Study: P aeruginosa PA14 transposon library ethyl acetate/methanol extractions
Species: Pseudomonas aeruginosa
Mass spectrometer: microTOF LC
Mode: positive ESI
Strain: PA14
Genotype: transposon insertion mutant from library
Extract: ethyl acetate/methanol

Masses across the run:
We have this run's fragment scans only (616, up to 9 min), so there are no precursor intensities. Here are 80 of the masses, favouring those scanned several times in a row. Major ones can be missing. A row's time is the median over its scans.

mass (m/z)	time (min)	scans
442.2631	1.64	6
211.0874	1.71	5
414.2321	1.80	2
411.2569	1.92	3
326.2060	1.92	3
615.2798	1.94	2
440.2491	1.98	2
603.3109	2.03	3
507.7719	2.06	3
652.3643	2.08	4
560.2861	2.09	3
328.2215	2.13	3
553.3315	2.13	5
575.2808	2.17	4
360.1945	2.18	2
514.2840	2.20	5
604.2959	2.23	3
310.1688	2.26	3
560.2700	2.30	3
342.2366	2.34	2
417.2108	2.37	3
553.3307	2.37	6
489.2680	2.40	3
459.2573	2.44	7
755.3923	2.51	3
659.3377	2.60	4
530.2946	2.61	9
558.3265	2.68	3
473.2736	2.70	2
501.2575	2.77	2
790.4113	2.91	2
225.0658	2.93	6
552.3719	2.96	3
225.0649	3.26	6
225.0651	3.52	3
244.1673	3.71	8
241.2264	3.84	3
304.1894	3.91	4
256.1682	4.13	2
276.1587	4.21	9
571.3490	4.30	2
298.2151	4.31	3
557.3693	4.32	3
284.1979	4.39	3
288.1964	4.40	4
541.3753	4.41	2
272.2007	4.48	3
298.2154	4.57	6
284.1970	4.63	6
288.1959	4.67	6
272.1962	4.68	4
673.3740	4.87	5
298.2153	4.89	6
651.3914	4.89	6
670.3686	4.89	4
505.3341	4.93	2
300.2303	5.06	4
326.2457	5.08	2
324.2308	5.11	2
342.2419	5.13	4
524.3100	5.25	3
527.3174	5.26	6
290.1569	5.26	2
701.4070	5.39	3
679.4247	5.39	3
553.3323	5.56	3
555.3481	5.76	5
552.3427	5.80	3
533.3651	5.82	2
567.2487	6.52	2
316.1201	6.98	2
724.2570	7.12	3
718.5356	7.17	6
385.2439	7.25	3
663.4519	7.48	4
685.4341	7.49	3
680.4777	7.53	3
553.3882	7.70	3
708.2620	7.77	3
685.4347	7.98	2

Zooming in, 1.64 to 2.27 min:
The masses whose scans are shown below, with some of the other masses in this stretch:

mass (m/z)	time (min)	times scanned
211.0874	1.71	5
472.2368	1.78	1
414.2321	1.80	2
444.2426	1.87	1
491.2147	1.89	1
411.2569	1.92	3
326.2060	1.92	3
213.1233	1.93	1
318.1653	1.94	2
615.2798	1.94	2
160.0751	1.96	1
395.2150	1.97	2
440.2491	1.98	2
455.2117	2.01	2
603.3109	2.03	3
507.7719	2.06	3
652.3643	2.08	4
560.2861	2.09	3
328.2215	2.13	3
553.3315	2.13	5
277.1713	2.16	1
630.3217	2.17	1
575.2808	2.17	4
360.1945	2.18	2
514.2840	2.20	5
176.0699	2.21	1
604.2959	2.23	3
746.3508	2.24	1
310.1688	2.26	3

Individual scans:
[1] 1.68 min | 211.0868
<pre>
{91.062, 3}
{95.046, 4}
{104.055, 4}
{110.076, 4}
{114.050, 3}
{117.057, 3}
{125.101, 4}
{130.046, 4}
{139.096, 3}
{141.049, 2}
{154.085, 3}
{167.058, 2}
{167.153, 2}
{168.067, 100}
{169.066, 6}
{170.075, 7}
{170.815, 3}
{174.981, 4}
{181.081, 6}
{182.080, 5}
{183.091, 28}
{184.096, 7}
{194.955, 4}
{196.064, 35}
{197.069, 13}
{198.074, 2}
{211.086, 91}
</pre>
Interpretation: Likely Pyocyanin, C[n+]1c2ccccc2nc2c([O-])cccc21 (C13H10N2O, [M+H]+). Confidence 0.88. Likely class: Diazanaphthalenes.
Structure candidates for C13H10N2O [M+H]+, most likely first: 0.88 Pyocyanin, C[n+]1c2ccccc2nc2c([O-])cccc21; 0.12 something else
Assigned peaks: 211.086 = C13H11N2O+ (precursor); 183.091 = C12H11N2+ (loss of CO); 169.066 = C12H9O+ (loss of CH2N2)

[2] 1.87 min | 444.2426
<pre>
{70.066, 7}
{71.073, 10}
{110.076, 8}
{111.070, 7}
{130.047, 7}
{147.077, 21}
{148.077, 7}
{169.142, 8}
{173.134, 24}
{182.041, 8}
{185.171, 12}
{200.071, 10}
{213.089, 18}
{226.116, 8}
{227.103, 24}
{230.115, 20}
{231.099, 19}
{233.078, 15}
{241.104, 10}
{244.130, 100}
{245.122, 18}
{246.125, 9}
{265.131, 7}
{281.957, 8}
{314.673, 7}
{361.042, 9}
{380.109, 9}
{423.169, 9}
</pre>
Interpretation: Ion C19H34N5O7+, likely [M+H]+ of C19H33N5O7; structure open. A better scan would help confirm this. Confidence 0.79.
Structure candidates for C19H33N5O7 [M+H]+, most likely first: 0.06 CC(C)C(NC(=O)C(N)C(C)O)C(=O)N1CCCC1C(=O)NC(CCC(N)=O)C(=O)O (in silico); 0.04 CCC(C)C(NC(=O)C(N)CO)C(=O)N1CCCC1C(=O)NC(CCC(N)=O)C(=O)O (in silico); 0.90 something else
Assigned peaks: 245.122 = C9H17N4O4+; 244.130 = C10H18N3O4+; 233.078 = C8H13N2O6+; 227.103 = C10H15N2O4+; 200.071 = C12H10NO2+; 182.041 = C3H8N3O6+; 173.134 = C13H17+; 148.077 = C9H10NO+; 147.077 = C5H11N2O3+; 70.066 = C4H8N+

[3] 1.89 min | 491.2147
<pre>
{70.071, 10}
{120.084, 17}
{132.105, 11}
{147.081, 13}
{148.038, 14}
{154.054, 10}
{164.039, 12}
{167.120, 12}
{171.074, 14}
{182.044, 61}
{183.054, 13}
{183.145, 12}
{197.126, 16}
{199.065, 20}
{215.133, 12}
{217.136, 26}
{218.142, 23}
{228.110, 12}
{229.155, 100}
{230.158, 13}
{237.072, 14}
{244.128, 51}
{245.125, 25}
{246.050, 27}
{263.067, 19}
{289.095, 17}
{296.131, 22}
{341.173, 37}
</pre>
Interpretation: Ion C20H35N4O8S+, likely [M+H]+ of C20H34N4O8S; structure open. Confidence 0.85. Likely class: Polypeptides. A better scan would help confirm this.
Assigned peaks: 246.050 = C11H8N3O4+; 245.125 = C9H17N4O4+; 244.128 = C10H18N3O4+; 229.155 = C11H21N2O3+; 228.110 = C7H18NO7+; 217.136 = C10H21N2OS+; 215.133 = C9H19N4S+; 197.126 = C5H17N4O4+; 182.044 = C8H8NO4+; 171.074 = C7H11N2O3+; 154.054 = C4H12NO3S+; 147.081 = C10H11O+; 120.084 = C5H14NS+

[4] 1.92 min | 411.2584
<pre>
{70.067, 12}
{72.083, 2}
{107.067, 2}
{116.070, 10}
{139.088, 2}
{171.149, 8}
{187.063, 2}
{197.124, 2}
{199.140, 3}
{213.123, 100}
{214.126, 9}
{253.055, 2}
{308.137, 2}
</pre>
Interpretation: [M+H]+ of C20H34N4O5; probably CC(C)C(N)C(=O)NC(C(=O)N1CCCC1C(=O)N1CCCC1C(=O)O)C(C)C or a near isomer. Confidence 0.73. Likely class: Polypeptides.
Assigned peaks: 213.123 = C10H17N2O3+; 171.149 = C9H19N2O+; 116.070 = C5H10NO2+

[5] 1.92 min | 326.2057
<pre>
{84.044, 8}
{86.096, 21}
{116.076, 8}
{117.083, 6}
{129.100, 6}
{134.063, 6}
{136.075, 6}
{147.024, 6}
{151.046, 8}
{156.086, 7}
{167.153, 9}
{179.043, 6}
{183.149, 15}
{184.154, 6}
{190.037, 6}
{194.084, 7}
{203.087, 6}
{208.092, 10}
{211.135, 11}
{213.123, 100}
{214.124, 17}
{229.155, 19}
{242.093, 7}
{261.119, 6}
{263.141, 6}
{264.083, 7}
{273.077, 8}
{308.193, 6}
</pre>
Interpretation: Ion C16H28N3O4+, likely [M+H]+ of C16H27N3O4; structure open. A better scan would help confirm this. Confidence 0.78.
Structure candidates for C16H27N3O4 [M+H]+, most likely first: 0.25 Ile-Pro-Pro, CCC(C)C(N)C(=O)N1CCCC1C(=O)N1CCCC1C(=O)O; 0.23 Leu-Pro-Pro, CC(C)CC(N)C(=O)N1CCCC1C(=O)N1CCCC1C(=O)O; 0.03 Pro-Ile-Pro, CCC(C)C(NC(=O)C1CCCN1)C(=O)N1CCCC1C(=O)O; 0.49 something else
Assigned peaks: 263.141 = C14H19N2O3+; 229.155 = C11H21N2O3+ (loss of C5H7NO); 213.123 = C10H17N2O3+; 183.149 = C10H19N2O+; 179.043 = C8H7N2O3+; 167.153 = C10H19N2+; 136.075 = C8H10NO+; 86.096 = C5H12N+; 84.044 = C4H6NO+

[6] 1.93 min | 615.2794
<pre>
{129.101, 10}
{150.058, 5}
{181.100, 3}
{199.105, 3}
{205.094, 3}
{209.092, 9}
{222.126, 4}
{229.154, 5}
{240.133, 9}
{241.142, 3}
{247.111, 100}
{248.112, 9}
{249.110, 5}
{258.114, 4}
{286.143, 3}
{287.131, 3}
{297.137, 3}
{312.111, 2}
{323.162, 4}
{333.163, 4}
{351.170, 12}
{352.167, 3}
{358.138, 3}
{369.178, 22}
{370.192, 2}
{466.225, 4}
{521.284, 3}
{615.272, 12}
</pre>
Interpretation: Ion C26H43N6O9S+, likely [M+H]+ of C26H42N6O9S; structure open. Confidence 0.89. Likely class: Polypeptides.
Structure candidates for C26H42N6O9S [M+H]+, most likely first: 0.23 CSCCC(NC(=O)C1CCCN1C(=O)C(CCC(=O)O)NC(=O)C(CCCCN)NC(=O)C1CCC(=O)N1)C(=O)O (in silico); 0.77 something else
Assigned peaks: 229.154 = C11H21N2O3+; 209.092 = C10H13N2O3+; 150.058 = C5H12NO2S+; 129.101 = C6H13N2O+

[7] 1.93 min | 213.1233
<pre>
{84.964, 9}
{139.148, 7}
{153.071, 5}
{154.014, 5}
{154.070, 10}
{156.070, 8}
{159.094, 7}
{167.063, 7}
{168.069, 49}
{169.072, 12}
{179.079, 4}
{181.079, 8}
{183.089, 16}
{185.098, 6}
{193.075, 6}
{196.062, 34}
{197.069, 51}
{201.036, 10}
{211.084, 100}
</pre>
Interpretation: Best ion formula, uncertain: C10H17N2O3+. Some main peaks are unassigned, so the spectrum may be mixed.

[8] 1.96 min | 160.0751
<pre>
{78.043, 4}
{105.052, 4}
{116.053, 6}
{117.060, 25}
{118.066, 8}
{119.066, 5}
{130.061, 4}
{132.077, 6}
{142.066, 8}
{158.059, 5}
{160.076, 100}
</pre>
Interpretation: Best ion formula, uncertain: C10H10NO+. A better scan would help confirm this.

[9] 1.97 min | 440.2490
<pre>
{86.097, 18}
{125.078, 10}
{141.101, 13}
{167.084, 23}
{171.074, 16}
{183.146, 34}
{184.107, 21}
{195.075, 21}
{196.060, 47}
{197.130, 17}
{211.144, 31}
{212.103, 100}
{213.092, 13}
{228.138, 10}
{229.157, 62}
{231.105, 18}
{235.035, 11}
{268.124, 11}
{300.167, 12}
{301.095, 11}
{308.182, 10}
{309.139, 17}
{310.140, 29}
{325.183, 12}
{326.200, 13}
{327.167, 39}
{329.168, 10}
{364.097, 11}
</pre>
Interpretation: Ion C20H34N5O6+, likely [M+H]+ of C20H33N5O6; structure open. A better scan would help confirm this. Confidence 0.81.
Structure candidates for C20H33N5O6 [M+H]+, most likely first: 0.05 CCC(C)C(N)C(=O)N1CCCC1C(=O)NC(CC(N)=O)C(=O)N1CCCC1C(=O)O (in silico); 0.05 CC(C)CC(N)C(=O)N1CCCC1C(=O)NC(CC(N)=O)C(=O)N1CCCC1C(=O)O (in silico); 0.90 something else
Assigned peaks: 329.168 = C15H25N2O6+; 325.183 = C15H25N4O4+; 308.182 = C12H26N3O6+; 300.167 = C12H22N5O4+; 268.124 = C7H18N5O6+; 235.035 = C10H7N2O5+; 228.138 = C15H18NO+; 213.092 = C14H13O2+; 212.103 = C9H14N3O3+; 211.144 = C11H19N2O2+; 184.107 = C8H14N3O2+; 167.084 = C13H11+; 86.097 = C5H12N+

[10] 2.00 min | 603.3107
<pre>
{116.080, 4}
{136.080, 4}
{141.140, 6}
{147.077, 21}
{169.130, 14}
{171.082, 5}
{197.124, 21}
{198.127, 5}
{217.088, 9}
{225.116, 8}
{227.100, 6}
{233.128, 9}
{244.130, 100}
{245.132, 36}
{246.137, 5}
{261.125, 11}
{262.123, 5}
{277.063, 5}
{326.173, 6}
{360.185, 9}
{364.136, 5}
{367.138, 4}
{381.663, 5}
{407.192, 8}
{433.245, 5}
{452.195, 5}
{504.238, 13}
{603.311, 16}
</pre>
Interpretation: Best ion formula, uncertain: C29H43N6O8+. A better scan would help confirm this. Confidence 0.66.
Structure candidates for C29H42N6O8 [M+H]+, most likely first: 0.26 CC(C)C(N)C(=O)N1CCCC1C(=O)NC(Cc1ccc(O)cc1)C(=O)N1CCCC1C(=O)NC(CCC(N)=O)C(=O)O; 0.74 something else
Assigned peaks: 603.311 = C29H43N6O8+ (precursor); 504.238 = C25H34N3O8+ (loss of C4H9N3); 364.136 = C18H22NO7+; 360.185 = C14H26N5O6+; 262.123 = C18H16NO+; 244.130 = C10H18N3O4+; 233.128 = C13H17N2O2+; 227.100 = C5H15N4O6+; 225.116 = C13H13N4+; 197.124 = C5H17N4O4+; 147.077 = C5H11N2O3+; 141.140 = C8H17N2+

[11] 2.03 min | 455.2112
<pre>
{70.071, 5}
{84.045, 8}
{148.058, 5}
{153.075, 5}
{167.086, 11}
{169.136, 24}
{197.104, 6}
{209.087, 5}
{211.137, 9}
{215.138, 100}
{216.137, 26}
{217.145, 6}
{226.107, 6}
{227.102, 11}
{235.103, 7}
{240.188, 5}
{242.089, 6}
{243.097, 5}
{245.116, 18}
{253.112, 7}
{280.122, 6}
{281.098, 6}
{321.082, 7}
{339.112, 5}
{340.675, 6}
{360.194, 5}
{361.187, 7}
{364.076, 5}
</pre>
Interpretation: Ion C20H31N4O8+, likely [M+H]+ of C20H30N4O8; structure open. A better scan would help confirm this. Confidence 0.79.
Structure candidates for C20H30N4O8 [M+H]+, most likely first: 0.16 CC(C)C(NC(=O)C1CCCN1C(=O)C(CCC(=O)O)NC(=O)C1CCC(=O)N1)C(=O)O (in silico); 0.84 something else
Assigned peaks: 360.194 = C19H26N3O4+ (loss of CH5NO4); 339.112 = C17H15N4O4+; 281.098 = C9H17N2O8+; 253.112 = C7H17N4O6+; 245.116 = C15H17O3+; 243.097 = C10H15N2O5+; 242.089 = C7H16NO8+; 235.103 = C7H15N4O5+; 227.102 = C10H15N2O4+; 226.107 = C11H16NO4+; 216.137 = C14H18NO+; 215.138 = C10H19N2O3+; 209.087 = C5H13N4O5+; 167.086 = C13H11+; 84.045 = C4H6NO+

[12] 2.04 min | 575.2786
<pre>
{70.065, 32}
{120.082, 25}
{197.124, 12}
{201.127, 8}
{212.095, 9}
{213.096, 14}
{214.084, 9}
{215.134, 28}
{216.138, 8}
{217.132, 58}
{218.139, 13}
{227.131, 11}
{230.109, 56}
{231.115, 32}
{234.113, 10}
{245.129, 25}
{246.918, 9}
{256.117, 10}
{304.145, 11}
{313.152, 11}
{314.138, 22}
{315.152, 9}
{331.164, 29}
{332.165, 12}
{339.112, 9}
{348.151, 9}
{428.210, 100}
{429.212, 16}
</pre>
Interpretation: Tentatively NC(=O)CCC(NC(=O)C1CCCN1C(=O)C1CCCN1C(=O)C(N)Cc1ccccc1)C(=O)NC(CO)C(=O)O or a related isomer (C27H38N6O8, [M+H]+). Confidence 0.64. Likely class: Polypeptides. A better scan would help confirm this.
Assigned peaks: 339.112 = C17H15N4O4+; 245.129 = C14H17N2O2+; 234.113 = C13H16NO3+; 227.131 = C13H15N4+; 217.132 = C13H17N2O+; 201.127 = C14H17O+; 197.124 = C5H17N4O4+; 120.082 = C8H10N+; 70.065 = C4H8N+

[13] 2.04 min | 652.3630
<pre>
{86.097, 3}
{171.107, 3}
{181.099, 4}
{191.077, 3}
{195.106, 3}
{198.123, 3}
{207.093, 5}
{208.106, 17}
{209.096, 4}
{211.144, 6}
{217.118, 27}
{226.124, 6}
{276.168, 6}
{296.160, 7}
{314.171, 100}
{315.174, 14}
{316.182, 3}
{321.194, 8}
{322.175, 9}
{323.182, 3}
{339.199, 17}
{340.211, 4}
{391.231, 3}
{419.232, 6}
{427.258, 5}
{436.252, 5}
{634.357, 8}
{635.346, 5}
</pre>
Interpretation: Ion C30H50N7O9+, likely [M+H]+ of C30H49N7O9; structure open. Confidence 0.88. Likely class: Polypeptides.
Structure candidates for C30H49N7O9 [M+H]+, most likely first: 0.13 CC(C)CC(NC(=O)C1CCCN1C(=O)C(N)CCC(N)=O)C(=O)N1CCCC1C(=O)N1CCCC1C(=O)NC(C(=O)O)C(C)O (in silico); 0.87 something else
Assigned peaks: 635.346 = C30H47N6O9+ (loss of NH3); 634.357 = C30H48N7O8+ (loss of H2O); 211.144 = C11H19N2O2+; 209.096 = C15H13O+; 207.093 = C14H11N2+; 181.099 = C9H13N2O2+

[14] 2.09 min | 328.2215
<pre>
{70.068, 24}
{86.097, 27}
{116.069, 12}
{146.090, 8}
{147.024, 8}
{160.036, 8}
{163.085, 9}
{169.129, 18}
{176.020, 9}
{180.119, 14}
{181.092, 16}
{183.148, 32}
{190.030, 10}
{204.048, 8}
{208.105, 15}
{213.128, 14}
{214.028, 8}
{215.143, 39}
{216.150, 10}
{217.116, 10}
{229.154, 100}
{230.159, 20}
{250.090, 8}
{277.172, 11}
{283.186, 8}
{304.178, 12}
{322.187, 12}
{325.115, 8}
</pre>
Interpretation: Ion C16H30N3O4+, likely [M+H]+ of C16H29N3O4; structure open. Confidence 0.79.
Structure candidates for C16H29N3O4 [M+H]+, most likely first: 0.22 CCC(C)C(NC(=O)C1CCCN1C(=O)C(N)C(C)C)C(=O)O; 0.14 Diprotin B, CC(C)CC(NC(=O)C1CCCN1C(=O)C(N)C(C)C)C(=O)O; 0.08 Ile-Pro-Val, CCC(C)C(N)C(=O)N1CCCC1C(=O)NC(C(=O)O)C(C)C; 0.56 something else
Assigned peaks: 229.154 = C11H21N2O3+ (loss of C5H9NO); 217.116 = C9H17N2O4+; 216.150 = C13H18N3+; 215.143 = C15H19O+; 213.128 = C15H17O+; 183.148 = C10H19N2O+; 163.085 = C9H11N2O+; 160.036 = C4H6N3O4+; 116.069 = C5H10NO2+; 86.097 = C5H12N+

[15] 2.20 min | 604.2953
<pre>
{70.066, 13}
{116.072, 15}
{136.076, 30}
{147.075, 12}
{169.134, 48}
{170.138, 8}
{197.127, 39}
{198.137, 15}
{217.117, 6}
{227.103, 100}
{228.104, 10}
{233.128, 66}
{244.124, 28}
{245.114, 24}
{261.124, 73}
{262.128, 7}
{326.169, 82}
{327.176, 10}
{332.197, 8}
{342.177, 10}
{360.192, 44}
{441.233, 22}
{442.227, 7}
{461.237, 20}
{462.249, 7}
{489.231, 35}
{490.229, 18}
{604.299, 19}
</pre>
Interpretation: [M+H]+ of C29H41N5O9; probably beta-casochemotide-1, CC(C)C(NC(=O)C1CCCN1C(=O)C(N)Cc1ccc(O)cc1)C(=O)NC(CCC(=O)O)C(=O)N1CCCC1C(=O)O or a near isomer. Confidence 0.72. Likely class: Polypeptides.
Assigned peaks: 604.299 = C29H42N5O9+ (precursor); 489.231 = C24H33N4O7+; 461.237 = C23H33N4O6+; 245.114 = C10H17N2O5+; 244.124 = C5H18N5O6+; 233.128 = C13H17N2O2+; 227.103 = C10H15N2O4+; 169.134 = C9H17N2O+; 136.076 = C8H10NO+; 116.072 = C5H10NO2+; 70.066 = C4H8N+

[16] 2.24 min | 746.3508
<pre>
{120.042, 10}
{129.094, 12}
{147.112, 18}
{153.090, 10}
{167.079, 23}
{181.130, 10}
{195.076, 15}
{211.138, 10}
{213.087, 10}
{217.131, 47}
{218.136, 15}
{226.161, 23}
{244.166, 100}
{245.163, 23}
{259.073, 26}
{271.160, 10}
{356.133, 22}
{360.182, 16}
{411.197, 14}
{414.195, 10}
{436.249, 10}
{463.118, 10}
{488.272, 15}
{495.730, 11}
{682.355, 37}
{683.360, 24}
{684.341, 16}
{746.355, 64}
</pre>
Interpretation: Ion C35H52N7O9S+, likely [M+H]+ of C35H51N7O9S; structure open. A better scan would help confirm this. Confidence 0.73.
Structure candidates for C35H51N7O9S [M+H]+, most likely first: 0.14 CS(=O)CCC(NC(=O)C1CCC(=O)N1)C(=O)N1CCCC1C(=O)NC(Cc1ccccc1)C(=O)N1CCCC1C(=O)NC(CCCCN)C(=O)O (in silico); 0.86 something else
Assigned peaks: 746.355 = C35H52N7O9S+ (precursor); 244.166 = C11H22N3O3+; 217.131 = C8H17N4O3+; 195.076 = C9H11N2O3+; 181.130 = C5H17N4O3+; 147.112 = C6H15N2O2+

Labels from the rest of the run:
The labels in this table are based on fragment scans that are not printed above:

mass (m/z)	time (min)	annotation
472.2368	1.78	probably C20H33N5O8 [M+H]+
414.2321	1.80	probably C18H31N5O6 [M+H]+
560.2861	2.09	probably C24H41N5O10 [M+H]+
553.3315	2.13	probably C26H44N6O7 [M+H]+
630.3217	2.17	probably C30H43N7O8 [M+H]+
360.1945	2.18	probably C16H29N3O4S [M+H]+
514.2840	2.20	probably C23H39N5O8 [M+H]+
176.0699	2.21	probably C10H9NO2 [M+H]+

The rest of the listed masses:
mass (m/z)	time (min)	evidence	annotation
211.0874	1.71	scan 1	likely Pyocyanin, C13H10N2O [M+H]+
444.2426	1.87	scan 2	probably C19H33N5O7 [M+H]+
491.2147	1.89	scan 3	probably C20H34N4O8S [M+H]+
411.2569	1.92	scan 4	likely CC(C)C(N)C(=O)NC(C(=O)N1CCCC1C(=O)N1CCCC1C(=O)O)C(C)C or an isomer, C20H34N4O5 [M+H]+
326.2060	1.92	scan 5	probably C16H27N3O4 [M+H]+
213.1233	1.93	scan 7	tentatively C10H17N2O3+ (the spectrum may be mixed)
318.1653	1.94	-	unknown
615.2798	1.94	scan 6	probably C26H42N6O9S [M+H]+
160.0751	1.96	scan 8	tentatively C10H10NO+
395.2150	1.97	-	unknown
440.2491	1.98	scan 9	probably C20H33N5O6 [M+H]+
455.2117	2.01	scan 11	probably C20H30N4O8 [M+H]+
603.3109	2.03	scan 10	tentatively C29H43N6O8+
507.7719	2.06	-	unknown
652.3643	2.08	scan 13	probably C30H49N7O9 [M+H]+
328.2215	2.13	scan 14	probably C16H29N3O4 [M+H]+
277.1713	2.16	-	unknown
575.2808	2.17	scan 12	tentatively NC(=O)CCC(NC(=O)C1CCCN1C(=O)C1CCCN1C(=O)C(N)Cc1ccccc1)C(=O)NC(CO)C(=O)O or an isomer, C27H38N6O8 [M+H]+
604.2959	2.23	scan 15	likely beta-casochemotide-1 or an isomer, C29H41N5O9 [M+H]+
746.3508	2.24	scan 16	probably C35H51N7O9S [M+H]+
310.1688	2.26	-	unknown